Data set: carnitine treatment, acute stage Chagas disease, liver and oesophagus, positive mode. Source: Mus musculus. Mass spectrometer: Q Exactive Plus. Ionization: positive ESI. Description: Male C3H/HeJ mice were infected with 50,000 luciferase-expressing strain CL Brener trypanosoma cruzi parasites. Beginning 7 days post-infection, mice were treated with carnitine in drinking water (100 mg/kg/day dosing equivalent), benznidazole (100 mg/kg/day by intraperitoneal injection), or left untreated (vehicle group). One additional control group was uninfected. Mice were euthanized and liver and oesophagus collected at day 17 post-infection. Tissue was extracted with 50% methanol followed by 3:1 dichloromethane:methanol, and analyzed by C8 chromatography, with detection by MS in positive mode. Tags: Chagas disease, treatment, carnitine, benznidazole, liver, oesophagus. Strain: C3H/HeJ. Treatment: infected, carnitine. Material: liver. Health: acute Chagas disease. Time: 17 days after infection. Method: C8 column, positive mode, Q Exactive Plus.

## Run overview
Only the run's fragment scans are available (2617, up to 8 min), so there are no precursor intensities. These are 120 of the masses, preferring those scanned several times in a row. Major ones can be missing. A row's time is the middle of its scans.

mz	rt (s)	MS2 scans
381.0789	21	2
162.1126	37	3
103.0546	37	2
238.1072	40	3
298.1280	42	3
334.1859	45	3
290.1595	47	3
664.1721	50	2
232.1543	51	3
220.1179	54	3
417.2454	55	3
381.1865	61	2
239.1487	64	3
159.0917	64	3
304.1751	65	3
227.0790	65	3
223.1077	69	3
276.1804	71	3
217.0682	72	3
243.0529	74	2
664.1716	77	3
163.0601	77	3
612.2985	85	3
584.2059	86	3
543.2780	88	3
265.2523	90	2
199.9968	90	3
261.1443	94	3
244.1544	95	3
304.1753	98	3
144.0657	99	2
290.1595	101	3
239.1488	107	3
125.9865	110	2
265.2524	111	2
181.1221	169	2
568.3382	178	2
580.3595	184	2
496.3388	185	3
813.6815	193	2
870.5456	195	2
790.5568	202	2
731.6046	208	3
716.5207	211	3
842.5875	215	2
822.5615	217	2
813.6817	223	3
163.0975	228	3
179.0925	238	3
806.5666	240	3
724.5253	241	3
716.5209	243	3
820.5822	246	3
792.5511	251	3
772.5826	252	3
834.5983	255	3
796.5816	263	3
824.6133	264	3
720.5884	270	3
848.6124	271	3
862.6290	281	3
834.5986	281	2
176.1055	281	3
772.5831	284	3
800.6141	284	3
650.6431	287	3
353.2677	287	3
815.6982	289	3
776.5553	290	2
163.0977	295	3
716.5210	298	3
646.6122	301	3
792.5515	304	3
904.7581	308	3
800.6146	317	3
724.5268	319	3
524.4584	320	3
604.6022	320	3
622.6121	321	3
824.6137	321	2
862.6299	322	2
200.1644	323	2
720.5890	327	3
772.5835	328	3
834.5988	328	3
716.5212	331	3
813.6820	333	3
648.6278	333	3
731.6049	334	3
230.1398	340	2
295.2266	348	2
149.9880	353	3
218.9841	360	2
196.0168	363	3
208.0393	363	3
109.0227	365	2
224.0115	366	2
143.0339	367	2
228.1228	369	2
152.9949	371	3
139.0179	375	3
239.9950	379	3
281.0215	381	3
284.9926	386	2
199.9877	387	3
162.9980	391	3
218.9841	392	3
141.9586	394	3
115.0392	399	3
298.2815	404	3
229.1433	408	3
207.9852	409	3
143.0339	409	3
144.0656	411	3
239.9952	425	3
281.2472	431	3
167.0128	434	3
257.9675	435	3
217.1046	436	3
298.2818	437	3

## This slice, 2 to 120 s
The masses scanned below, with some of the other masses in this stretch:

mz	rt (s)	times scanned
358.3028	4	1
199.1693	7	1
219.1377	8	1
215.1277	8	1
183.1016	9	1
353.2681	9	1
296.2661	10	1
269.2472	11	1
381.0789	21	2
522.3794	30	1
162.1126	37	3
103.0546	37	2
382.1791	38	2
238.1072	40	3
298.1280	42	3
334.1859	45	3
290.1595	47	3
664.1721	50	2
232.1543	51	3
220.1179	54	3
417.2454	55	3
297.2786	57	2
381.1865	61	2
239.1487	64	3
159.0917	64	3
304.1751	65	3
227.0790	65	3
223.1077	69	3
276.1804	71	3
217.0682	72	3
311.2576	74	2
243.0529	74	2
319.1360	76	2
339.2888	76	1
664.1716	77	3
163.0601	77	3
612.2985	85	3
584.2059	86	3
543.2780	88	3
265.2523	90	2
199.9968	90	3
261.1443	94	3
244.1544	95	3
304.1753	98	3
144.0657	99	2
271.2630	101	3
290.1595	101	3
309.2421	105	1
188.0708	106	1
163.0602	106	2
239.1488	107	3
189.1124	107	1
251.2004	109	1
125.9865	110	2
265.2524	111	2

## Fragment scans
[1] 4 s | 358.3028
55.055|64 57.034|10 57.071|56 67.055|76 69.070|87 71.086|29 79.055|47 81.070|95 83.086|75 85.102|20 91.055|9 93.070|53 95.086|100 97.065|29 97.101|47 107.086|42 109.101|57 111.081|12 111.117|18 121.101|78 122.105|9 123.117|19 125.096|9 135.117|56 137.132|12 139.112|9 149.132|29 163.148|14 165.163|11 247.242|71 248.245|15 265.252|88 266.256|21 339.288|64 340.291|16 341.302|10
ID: Likely the lipid MG 18:1 (C21H40O4, [M+H]+). What was isolated is the M+1 isotope of that ion.

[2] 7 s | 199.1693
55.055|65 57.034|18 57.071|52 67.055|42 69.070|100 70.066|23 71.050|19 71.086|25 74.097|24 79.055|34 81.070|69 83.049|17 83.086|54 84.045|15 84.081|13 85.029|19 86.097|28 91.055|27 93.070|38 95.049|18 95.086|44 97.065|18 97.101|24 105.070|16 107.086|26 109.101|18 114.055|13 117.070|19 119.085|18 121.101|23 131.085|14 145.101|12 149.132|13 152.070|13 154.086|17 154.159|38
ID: The ion is best explained as C12H23O2+.
Peak formulas, by exact mass:
55.055 C4H7+ loss of C8H16O2
57.034 C3H5O+ loss of C9H18O
57.071 C4H9+ loss of C8H14O2
67.055 C5H7+ loss of C7H16O2
69.070 C5H9+ loss of C7H14O2
71.050 C4H7O+ loss of C8H16O
71.086 C5H11+ loss of C7H12O2
79.055 C6H7+
81.070 C6H9+ loss of C6H14O2
83.049 C5H7O+ loss of C7H16O
83.086 C6H11+ loss of C6H12O2
85.029 C4H5O2+ loss of C8H18
91.055 C7H7+
93.070 C7H9+
95.049 C6H7O+
95.086 C7H11+ loss of C5H12O2
97.065 C6H9O+ loss of C6H14O
97.101 C7H13+ loss of C5H10O2
105.070 C8H9+
107.086 C8H11+
109.101 C8H13+ loss of C4H10O2
119.085 C9H11+
121.101 C9H13+
149.132 C11H17+

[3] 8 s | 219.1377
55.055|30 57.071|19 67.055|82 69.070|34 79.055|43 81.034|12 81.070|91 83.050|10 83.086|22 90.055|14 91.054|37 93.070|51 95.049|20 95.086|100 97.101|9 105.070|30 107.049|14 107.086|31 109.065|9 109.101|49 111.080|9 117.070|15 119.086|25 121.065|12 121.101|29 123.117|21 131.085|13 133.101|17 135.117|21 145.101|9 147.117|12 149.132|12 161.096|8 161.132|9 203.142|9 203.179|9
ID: Composition C14H19O2+; not identified further.
Peak formulas, by exact mass:
55.055 C4H7+ loss of C10H12O2
57.071 C4H9+ loss of C10H10O2
67.055 C5H7+ loss of C9H12O2
69.070 C5H9+ loss of C9H10O2
79.055 C6H7+ loss of C8H12O2
81.034 C5H5O+ loss of C9H14O
81.070 C6H9+ loss of C8H10O2
83.050 C5H7O+ loss of C9H12O
83.086 C6H11+ loss of C8H8O2
91.054 C7H7+ loss of C7H12O2
93.070 C7H9+ loss of C7H10O2
95.049 C6H7O+ loss of C8H12O
95.086 C7H11+ loss of C7H8O2
97.101 C7H13+ loss of C7H6O2
105.070 C8H9+ loss of C6H10O2
107.049 C7H7O+ loss of C7H12O
107.086 C8H11+ loss of C6H8O2
109.065 C7H9O+ loss of C7H10O
109.101 C8H13+ loss of C6H6O2
111.080 C7H11O+ loss of C7H8O
117.070 C9H9+ loss of C5H10O2
119.086 C9H11+ loss of C5H8O2
121.065 C8H9O+ loss of C6H10O
121.101 C9H13+ loss of C5H6O2
123.117 C9H15+ loss of C5H4O2
131.085 C10H11+ loss of C4H8O2
133.101 C10H13+ loss of C4H6O2
135.117 C10H15+ loss of C4H4O2
145.101 C11H13+ loss of C3H6O2
147.117 C11H15+ loss of C3H4O2
149.132 C11H17+ loss of C3H2O2
161.096 C11H13O+ loss of C3H6O
161.132 C12H17+ loss of C2H2O2

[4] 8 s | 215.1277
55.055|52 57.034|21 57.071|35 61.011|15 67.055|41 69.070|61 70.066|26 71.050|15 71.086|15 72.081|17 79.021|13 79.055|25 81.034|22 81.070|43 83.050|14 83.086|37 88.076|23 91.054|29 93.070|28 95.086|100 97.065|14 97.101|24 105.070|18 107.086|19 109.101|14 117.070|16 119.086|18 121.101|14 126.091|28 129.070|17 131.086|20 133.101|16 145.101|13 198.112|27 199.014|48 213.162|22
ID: Losses from the precursor: C5H8O4 to 83.086, C6H10O4 to 69.070. By mass alone: 121.101 C9H13+, 109.101 C8H13+, 107.086 C8H11+, 97.101 C7H13+, 97.065 C6H9O+, 95.086 C7H11+, 93.070 C7H9+, 83.086 C6H11+, 83.050 C5H7O+, 81.070 C6H9+, 81.034 C5H5O+, 79.055 C6H7+, 72.081 C4H10N+, 71.086 C5H11+, 71.050 C4H7O+, 70.066 C4H8N+, 69.070 C5H9+, 67.055 C5H7+, 57.071 C4H9+, 57.034 C3H5O+, 55.055 C4H7+. Often a marker: 70.066 (proline immonium); isomers are possible.

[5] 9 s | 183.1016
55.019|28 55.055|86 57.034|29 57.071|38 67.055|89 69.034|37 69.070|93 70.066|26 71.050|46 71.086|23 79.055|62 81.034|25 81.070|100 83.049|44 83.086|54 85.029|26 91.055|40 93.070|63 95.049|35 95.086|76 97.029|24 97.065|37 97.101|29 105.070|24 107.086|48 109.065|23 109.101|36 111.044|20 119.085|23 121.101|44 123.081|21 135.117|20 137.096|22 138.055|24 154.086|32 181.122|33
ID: Precursor ion composition C10H15O3+; no structure assigned.
Peak formulas, by exact mass:
55.019 C3H3O+ loss of C7H12O2
55.055 C4H7+ loss of C6H8O3
57.034 C3H5O+ loss of C7H10O2
57.071 C4H9+ loss of C6H6O3
67.055 C5H7+ loss of C5H8O3
69.034 C4H5O+ loss of C6H10O2
69.070 C5H9+ loss of C5H6O3
71.050 C4H7O+ loss of C6H8O2
71.086 C5H11+ loss of C5H4O3
79.055 C6H7+ loss of C4H8O3
81.034 C5H5O+ loss of C5H10O2
81.070 C6H9+ loss of C4H6O3
83.049 C5H7O+ loss of C5H8O2
83.086 C6H11+ loss of C4H4O3
85.029 C4H5O2+ loss of C6H10O
91.055 C7H7+ loss of C3H8O3
93.070 C7H9+ loss of C3H6O3
95.049 C6H7O+ loss of C4H8O2
95.086 C7H11+ loss of C3H4O3
97.029 C5H5O2+ loss of C5H10O
97.065 C6H9O+ loss of C4H6O2
97.101 C7H13+ loss of C3H2O3
105.070 C8H9+ loss of C2H6O3
107.086 C8H11+ loss of C2H4O3
109.065 C7H9O+ loss of C3H6O2
109.101 C8H13+ loss of C2H2O3
111.044 C6H7O2+ loss of C4H8O
119.085 C9H11+ loss of CH2O2 + H2O
121.101 C9H13+ loss of CH2O3
123.081 C8H11O+ loss of C2H4O2
137.096 C9H13O+ loss of CH2O2

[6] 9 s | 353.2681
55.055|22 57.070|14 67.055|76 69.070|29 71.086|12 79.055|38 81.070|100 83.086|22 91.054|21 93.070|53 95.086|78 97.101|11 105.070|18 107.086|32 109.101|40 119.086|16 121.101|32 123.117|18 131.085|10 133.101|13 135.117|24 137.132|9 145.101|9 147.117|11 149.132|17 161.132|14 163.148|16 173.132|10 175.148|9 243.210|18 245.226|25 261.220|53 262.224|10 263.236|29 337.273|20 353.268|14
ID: Lipid MG 18:3 (C21H36O4, [M+H]+); chains and positions are not fixed.
Peak formulas, by exact mass:
55.055 C4H7+
57.070 C4H9+
67.055 C5H7+
69.070 C5H9+
71.086 C5H11+
79.055 C6H7+
81.070 C6H9+
83.086 C6H11+
91.054 C7H7+
93.070 C7H9+
95.086 C7H11+
97.101 C7H13+
105.070 C8H9+
107.086 C8H11+
109.101 C8H13+
119.086 C9H11+
121.101 C9H13+
123.117 C9H15+
131.085 C10H11+
133.101 C10H13+
135.117 C10H15+
137.132 C10H17+
145.101 C11H13+
147.117 C11H15+
149.132 C11H17+
161.132 C12H17+ loss of C9H20O4
163.148 C12H19+ loss of C9H18O4
173.132 C13H17+
175.148 C13H19+ loss of C8H18O4
243.210 C18H27+
245.226 C18H29+ loss of C3H8O4
261.220 C18H29O+ loss of C3H8O3
353.268 C21H37O4+ (precursor)

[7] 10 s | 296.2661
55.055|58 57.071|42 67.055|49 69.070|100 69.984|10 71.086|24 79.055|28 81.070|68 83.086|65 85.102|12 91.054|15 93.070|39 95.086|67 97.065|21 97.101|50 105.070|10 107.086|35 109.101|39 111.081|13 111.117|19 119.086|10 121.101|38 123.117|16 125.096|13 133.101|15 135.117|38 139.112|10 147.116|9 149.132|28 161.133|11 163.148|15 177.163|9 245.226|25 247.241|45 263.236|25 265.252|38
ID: Tentatively the lipid FA 18:1;O methyl ester (C19H36O3, [M+H-H2O]+). What was isolated is the M+1 isotope of that ion.

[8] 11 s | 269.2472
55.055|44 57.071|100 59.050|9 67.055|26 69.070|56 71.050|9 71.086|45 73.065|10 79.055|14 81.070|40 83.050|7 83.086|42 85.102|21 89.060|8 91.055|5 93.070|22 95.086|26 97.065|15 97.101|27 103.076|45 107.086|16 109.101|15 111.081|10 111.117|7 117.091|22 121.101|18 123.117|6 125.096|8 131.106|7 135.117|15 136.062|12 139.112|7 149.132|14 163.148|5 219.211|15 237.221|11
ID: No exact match. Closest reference: 16-hydroxypalmitic acid, O=C(O)CCCCCCCCCCCCCCCO ([M+H-H2O]+ 255.2319), shifted by +14.0157 (+CH2). Ion formula C17H33O2+. Likely change: one more CH2 (methylated form or homolog). The link is tentative.
Peak formulas, by exact mass:
55.055 C4H7+
57.071 C4H9+
67.055 C5H7+
69.070 C5H9+
71.050 C4H7O+ loss of C13H26O
71.086 C5H11+ loss of C12H22O2
73.065 C4H9O+ loss of C13H24O
79.055 C6H7+
81.070 C6H9+ loss of C11H24O2
83.050 C5H7O+ loss of C12H26O
83.086 C6H11+ loss of C11H22O2
85.102 C6H13+ loss of C11H20O2
91.055 C7H7+
93.070 C7H9+
95.086 C7H11+ loss of C10H22O2
97.065 C6H9O+ loss of C11H24O
97.101 C7H13+ loss of C10H20O2
107.086 C8H11+
109.101 C8H13+ loss of C9H20O2
111.081 C7H11O+ loss of C10H22O
111.117 C8H15+ loss of C9H18O2
121.101 C9H13+
123.117 C9H15+ loss of C8H18O2
125.096 C8H13O+ loss of C9H20O
135.117 C10H15+
139.112 C9H15O+ loss of C8H18O
219.211 C16H27+
237.221 C16H29O+ loss of CH4O

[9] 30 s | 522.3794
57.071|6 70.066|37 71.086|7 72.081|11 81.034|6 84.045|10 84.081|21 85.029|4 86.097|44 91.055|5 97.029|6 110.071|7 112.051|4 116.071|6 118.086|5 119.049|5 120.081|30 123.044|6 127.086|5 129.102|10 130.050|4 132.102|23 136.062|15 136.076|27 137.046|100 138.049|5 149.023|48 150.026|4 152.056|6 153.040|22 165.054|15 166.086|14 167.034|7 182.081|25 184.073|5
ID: By mass alone: 120.081 C8H10N+, 118.086 C5H12NO2+, 116.071 C5H10NO2+, 110.071 C5H8N3+, 97.029 C5H5O2+, 86.097 C5H12N+, 84.081 C5H10N+, 84.045 C4H6NO+, 81.034 C5H5O+, 72.081 C4H10N+, 71.086 C5H11+, 70.066 C4H8N+, 57.071 C4H9+. Often a marker: 120.081 (phenylalanine immonium), 84.081 (lysine or pipecolate immonium), 70.066 (proline immonium); isomers are possible.

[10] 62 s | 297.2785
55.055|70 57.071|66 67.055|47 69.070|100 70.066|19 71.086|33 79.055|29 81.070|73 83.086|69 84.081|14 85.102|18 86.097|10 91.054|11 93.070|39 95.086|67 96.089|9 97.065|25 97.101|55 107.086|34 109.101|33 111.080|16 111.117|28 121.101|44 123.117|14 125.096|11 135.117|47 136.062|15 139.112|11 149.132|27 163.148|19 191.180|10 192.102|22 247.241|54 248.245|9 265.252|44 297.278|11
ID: By mass alone: 123.117 C9H15+, 111.117 C8H15+, 109.101 C8H13+, 97.101 C7H13+, 97.065 C6H9O+, 95.086 C7H11+, 93.070 C7H9+, 91.054 C7H7+, 86.097 C5H12N+, 85.102 C6H13+, 84.081 C5H10N+, 83.086 C6H11+, 81.070 C6H9+, 79.055 C6H7+, 71.086 C5H11+, 70.066 C4H8N+, 69.070 C5H9+, 67.055 C5H7+, 57.071 C4H9+, 55.055 C4H7+. Often a marker: 70.066 (proline immonium); isomers are possible.

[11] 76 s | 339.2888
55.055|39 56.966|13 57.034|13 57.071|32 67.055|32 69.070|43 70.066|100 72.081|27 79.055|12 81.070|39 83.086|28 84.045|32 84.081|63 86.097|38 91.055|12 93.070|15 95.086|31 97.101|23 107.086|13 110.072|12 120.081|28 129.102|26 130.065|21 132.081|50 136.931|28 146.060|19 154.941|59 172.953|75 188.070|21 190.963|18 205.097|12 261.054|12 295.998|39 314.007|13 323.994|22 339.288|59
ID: By mass alone: 132.081 C9H10N+, 130.065 C9H8N+, 120.081 C8H10N+, 107.086 C8H11+, 97.101 C7H13+, 95.086 C7H11+, 93.070 C7H9+, 91.055 C7H7+, 86.097 C5H12N+, 84.081 C5H10N+, 84.045 C4H6NO+, 83.086 C6H11+, 81.070 C6H9+, 79.055 C6H7+, 72.081 C4H10N+, 70.066 C4H8N+, 69.070 C5H9+, 67.055 C5H7+, 57.071 C4H9+, 57.034 C3H5O+, 55.055 C4H7+. Often a marker: 130.065 (indole methylene), 120.081 (phenylalanine immonium), 86.097 (leucine or isoleucine immonium); isomers are possible.

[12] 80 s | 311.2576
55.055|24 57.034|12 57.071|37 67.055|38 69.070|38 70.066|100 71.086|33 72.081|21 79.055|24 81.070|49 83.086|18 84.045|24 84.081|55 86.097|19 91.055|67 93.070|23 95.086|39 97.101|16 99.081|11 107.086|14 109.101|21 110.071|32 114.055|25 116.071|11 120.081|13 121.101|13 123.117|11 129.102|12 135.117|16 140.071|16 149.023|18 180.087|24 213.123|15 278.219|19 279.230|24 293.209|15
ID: By mass alone: 135.117 C10H15+, 123.117 C9H15+, 121.101 C9H13+, 110.071 C5H8N3+, 109.101 C8H13+, 107.086 C8H11+, 99.081 C6H11O+, 97.101 C7H13+, 95.086 C7H11+, 93.070 C7H9+, 91.055 C7H7+, 86.097 C5H12N+, 84.081 C5H10N+, 84.045 C4H6NO+, 83.086 C6H11+, 81.070 C6H9+, 79.055 C6H7+, 72.081 C4H10N+, 71.086 C5H11+, 70.066 C4H8N+, 69.070 C5H9+, 67.055 C5H7+, 57.071 C4H9+, 57.034 C3H5O+, 55.055 C4H7+. Often a marker: 110.071 (histidine immonium), 91.055 (benzyl or tropylium), 86.097 (leucine or isoleucine immonium); isomers are possible.

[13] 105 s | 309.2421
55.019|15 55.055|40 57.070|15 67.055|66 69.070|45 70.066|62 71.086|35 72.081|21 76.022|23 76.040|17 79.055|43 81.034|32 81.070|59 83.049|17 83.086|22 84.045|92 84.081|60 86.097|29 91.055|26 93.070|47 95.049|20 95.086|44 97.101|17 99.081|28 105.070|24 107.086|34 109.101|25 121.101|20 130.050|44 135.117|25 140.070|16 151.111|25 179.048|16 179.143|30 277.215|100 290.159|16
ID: By mass alone: 135.117 C10H15+, 121.101 C9H13+, 109.101 C8H13+, 107.086 C8H11+, 105.070 C8H9+, 99.081 C6H11O+, 97.101 C7H13+, 95.086 C7H11+, 95.049 C6H7O+, 93.070 C7H9+, 91.055 C7H7+, 86.097 C5H12N+, 84.081 C5H10N+, 84.045 C4H6NO+, 83.086 C6H11+, 83.049 C5H7O+, 81.070 C6H9+, 81.034 C5H5O+, 79.055 C6H7+, 76.040 C2H6NO2+, 72.081 C4H10N+, 71.086 C5H11+, 70.066 C4H8N+, 69.070 C5H9+, 67.055 C5H7+, 57.070 C4H9+, 55.055 C4H7+, 55.019 C3H3O+. Often a marker: 91.055 (benzyl or tropylium), 86.097 (leucine or isoleucine immonium), 84.081 (lysine or pipecolate immonium); isomers are possible.

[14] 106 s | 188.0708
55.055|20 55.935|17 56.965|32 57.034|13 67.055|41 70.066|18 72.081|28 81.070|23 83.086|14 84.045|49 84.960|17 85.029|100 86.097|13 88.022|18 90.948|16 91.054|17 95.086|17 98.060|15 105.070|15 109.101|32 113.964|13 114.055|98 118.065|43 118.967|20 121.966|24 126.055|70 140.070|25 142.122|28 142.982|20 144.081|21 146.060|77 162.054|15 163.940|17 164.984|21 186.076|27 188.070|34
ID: Composition C11H10NO2+; not identified further. A better scan would help confirm this.

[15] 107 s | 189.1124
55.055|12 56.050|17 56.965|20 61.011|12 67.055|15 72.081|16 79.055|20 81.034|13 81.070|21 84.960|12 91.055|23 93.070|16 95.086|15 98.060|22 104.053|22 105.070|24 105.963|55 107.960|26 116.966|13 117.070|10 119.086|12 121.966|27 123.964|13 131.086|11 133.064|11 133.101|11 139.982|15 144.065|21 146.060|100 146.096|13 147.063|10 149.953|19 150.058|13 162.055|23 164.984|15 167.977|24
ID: By mass alone: 95.086 C7H11+, 81.070 C6H9+, 72.081 C4H10N+, 67.055 C5H7+, 56.050 C3H6N+, 55.055 C4H7+.

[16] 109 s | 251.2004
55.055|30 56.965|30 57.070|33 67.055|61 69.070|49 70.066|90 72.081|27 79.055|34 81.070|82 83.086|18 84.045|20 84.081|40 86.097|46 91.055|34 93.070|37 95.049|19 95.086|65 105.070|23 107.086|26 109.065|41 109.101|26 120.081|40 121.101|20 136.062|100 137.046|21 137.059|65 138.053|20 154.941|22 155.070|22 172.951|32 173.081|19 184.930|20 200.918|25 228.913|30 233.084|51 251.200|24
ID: By mass alone: 121.101 C9H13+, 109.101 C8H13+, 109.065 C7H9O+, 107.086 C8H11+, 105.070 C8H9+, 95.086 C7H11+, 95.049 C6H7O+, 93.070 C7H9+, 91.055 C7H7+, 86.097 C5H12N+, 83.086 C6H11+, 81.070 C6H9+, 79.055 C6H7+, 72.081 C4H10N+, 69.070 C5H9+, 67.055 C5H7+, 57.070 C4H9+, 55.055 C4H7+. Often a marker: 91.055 (benzyl or tropylium), 86.097 (leucine or isoleucine immonium); isomers are possible.

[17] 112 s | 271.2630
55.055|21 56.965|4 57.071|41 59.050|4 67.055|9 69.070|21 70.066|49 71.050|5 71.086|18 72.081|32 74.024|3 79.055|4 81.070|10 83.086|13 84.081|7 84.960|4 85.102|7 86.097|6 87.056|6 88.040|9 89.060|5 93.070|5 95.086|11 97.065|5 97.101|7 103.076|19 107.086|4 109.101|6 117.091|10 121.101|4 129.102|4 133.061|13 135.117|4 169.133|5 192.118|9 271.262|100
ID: By mass alone: 103.076 C5H11O2+, 97.101 C7H13+, 89.060 C4H9O2+, 85.102 C6H13+, 83.086 C6H11+, 71.086 C5H11+, 71.050 C4H7O+, 70.066 C4H8N+, 69.070 C5H9+, 67.055 C5H7+, 59.050 C3H7O+, 57.071 C4H9+, 55.055 C4H7+. Often a marker: 70.066 (proline immonium); isomers are possible.

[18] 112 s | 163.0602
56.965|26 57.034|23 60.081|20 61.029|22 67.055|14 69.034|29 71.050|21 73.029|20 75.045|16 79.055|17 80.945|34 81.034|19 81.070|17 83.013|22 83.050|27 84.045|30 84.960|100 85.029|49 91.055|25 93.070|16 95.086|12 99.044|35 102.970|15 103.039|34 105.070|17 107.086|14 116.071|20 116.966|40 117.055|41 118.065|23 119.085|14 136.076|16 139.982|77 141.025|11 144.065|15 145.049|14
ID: Losses from the precursor: H2O to 145.049, CH2O2 to 117.055, C2H4O2 to 103.039, CH2O2 + H2O to 99.044. By mass alone: 117.055 C5H9O3+, 103.039 C4H7O3+, 99.044 C5H7O2+, 93.070 C7H9+, 85.029 C4H5O2+, 84.045 C4H6NO+, 83.050 C5H7O+, 75.045 C3H7O2+, 73.029 C3H5O2+, 71.050 C4H7O+, 69.034 C4H5O+, 61.029 C2H5O2+, 57.034 C3H5O+. Often a marker: 85.029 (the acylcarnitine marker), 84.045 (glutamate or glutamine fragment); isomers are possible.

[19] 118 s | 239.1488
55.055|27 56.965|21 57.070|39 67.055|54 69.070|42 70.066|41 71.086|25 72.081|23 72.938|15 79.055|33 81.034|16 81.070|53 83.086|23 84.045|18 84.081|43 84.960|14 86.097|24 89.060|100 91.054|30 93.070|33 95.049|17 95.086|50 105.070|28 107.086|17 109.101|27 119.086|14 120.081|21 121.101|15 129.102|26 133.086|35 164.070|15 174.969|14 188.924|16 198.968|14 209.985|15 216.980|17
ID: By mass alone: 120.081 C8H10N+, 89.060 C4H9O2+, 86.097 C5H12N+, 84.081 C5H10N+, 84.045 C4H6NO+, 79.055 C6H7+, 72.081 C4H10N+, 71.086 C5H11+, 70.066 C4H8N+, 69.070 C5H9+, 67.055 C5H7+, 57.070 C4H9+, 55.055 C4H7+. Often a marker: 120.081 (phenylalanine immonium), 89.060 (polyethylene glycol unit), 86.097 (leucine or isoleucine immonium); isomers are possible.

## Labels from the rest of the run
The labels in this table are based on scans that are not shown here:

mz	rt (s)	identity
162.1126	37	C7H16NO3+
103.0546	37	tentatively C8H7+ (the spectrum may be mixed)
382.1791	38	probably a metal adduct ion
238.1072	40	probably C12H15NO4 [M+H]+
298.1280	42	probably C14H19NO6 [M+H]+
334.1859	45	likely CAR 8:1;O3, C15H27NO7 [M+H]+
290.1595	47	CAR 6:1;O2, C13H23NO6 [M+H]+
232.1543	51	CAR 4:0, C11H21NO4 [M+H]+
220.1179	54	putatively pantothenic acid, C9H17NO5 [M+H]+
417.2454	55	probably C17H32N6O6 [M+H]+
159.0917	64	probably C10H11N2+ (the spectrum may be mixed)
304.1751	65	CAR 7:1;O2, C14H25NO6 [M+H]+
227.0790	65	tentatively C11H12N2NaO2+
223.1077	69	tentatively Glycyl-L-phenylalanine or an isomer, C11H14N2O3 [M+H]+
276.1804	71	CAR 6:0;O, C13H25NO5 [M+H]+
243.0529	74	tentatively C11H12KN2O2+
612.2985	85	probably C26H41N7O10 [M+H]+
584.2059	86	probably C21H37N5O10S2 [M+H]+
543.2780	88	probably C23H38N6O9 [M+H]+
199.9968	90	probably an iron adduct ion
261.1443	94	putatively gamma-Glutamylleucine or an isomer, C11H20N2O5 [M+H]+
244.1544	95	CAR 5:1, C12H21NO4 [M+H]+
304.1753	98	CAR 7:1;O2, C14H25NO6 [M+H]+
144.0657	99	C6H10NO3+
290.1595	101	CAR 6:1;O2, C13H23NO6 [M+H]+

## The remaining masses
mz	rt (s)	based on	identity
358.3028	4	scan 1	perhaps an isotope peak of C21H41O4+
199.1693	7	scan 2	C12H23O2+
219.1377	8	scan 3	C14H19O2+
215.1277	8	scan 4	no label
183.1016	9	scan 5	C10H15O3+
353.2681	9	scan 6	MG 18:3, C21H36O4 [M+H]+
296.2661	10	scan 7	perhaps an isotope peak of C19H35O2+
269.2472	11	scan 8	C17H33O2+
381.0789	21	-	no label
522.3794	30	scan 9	no label
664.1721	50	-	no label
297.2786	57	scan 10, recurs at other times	no label (perhaps background, or a peak's tail)
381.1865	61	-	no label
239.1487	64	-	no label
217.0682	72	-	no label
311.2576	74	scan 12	no label
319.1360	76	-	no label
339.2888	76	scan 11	no label
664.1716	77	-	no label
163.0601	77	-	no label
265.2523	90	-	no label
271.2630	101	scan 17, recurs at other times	no label (perhaps background, or a peak's tail)
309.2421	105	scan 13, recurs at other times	no label (perhaps background, or a peak's tail)
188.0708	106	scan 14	probably C11H10NO2+
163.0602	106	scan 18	no label
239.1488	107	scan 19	no label
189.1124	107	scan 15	no label
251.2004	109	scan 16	no label
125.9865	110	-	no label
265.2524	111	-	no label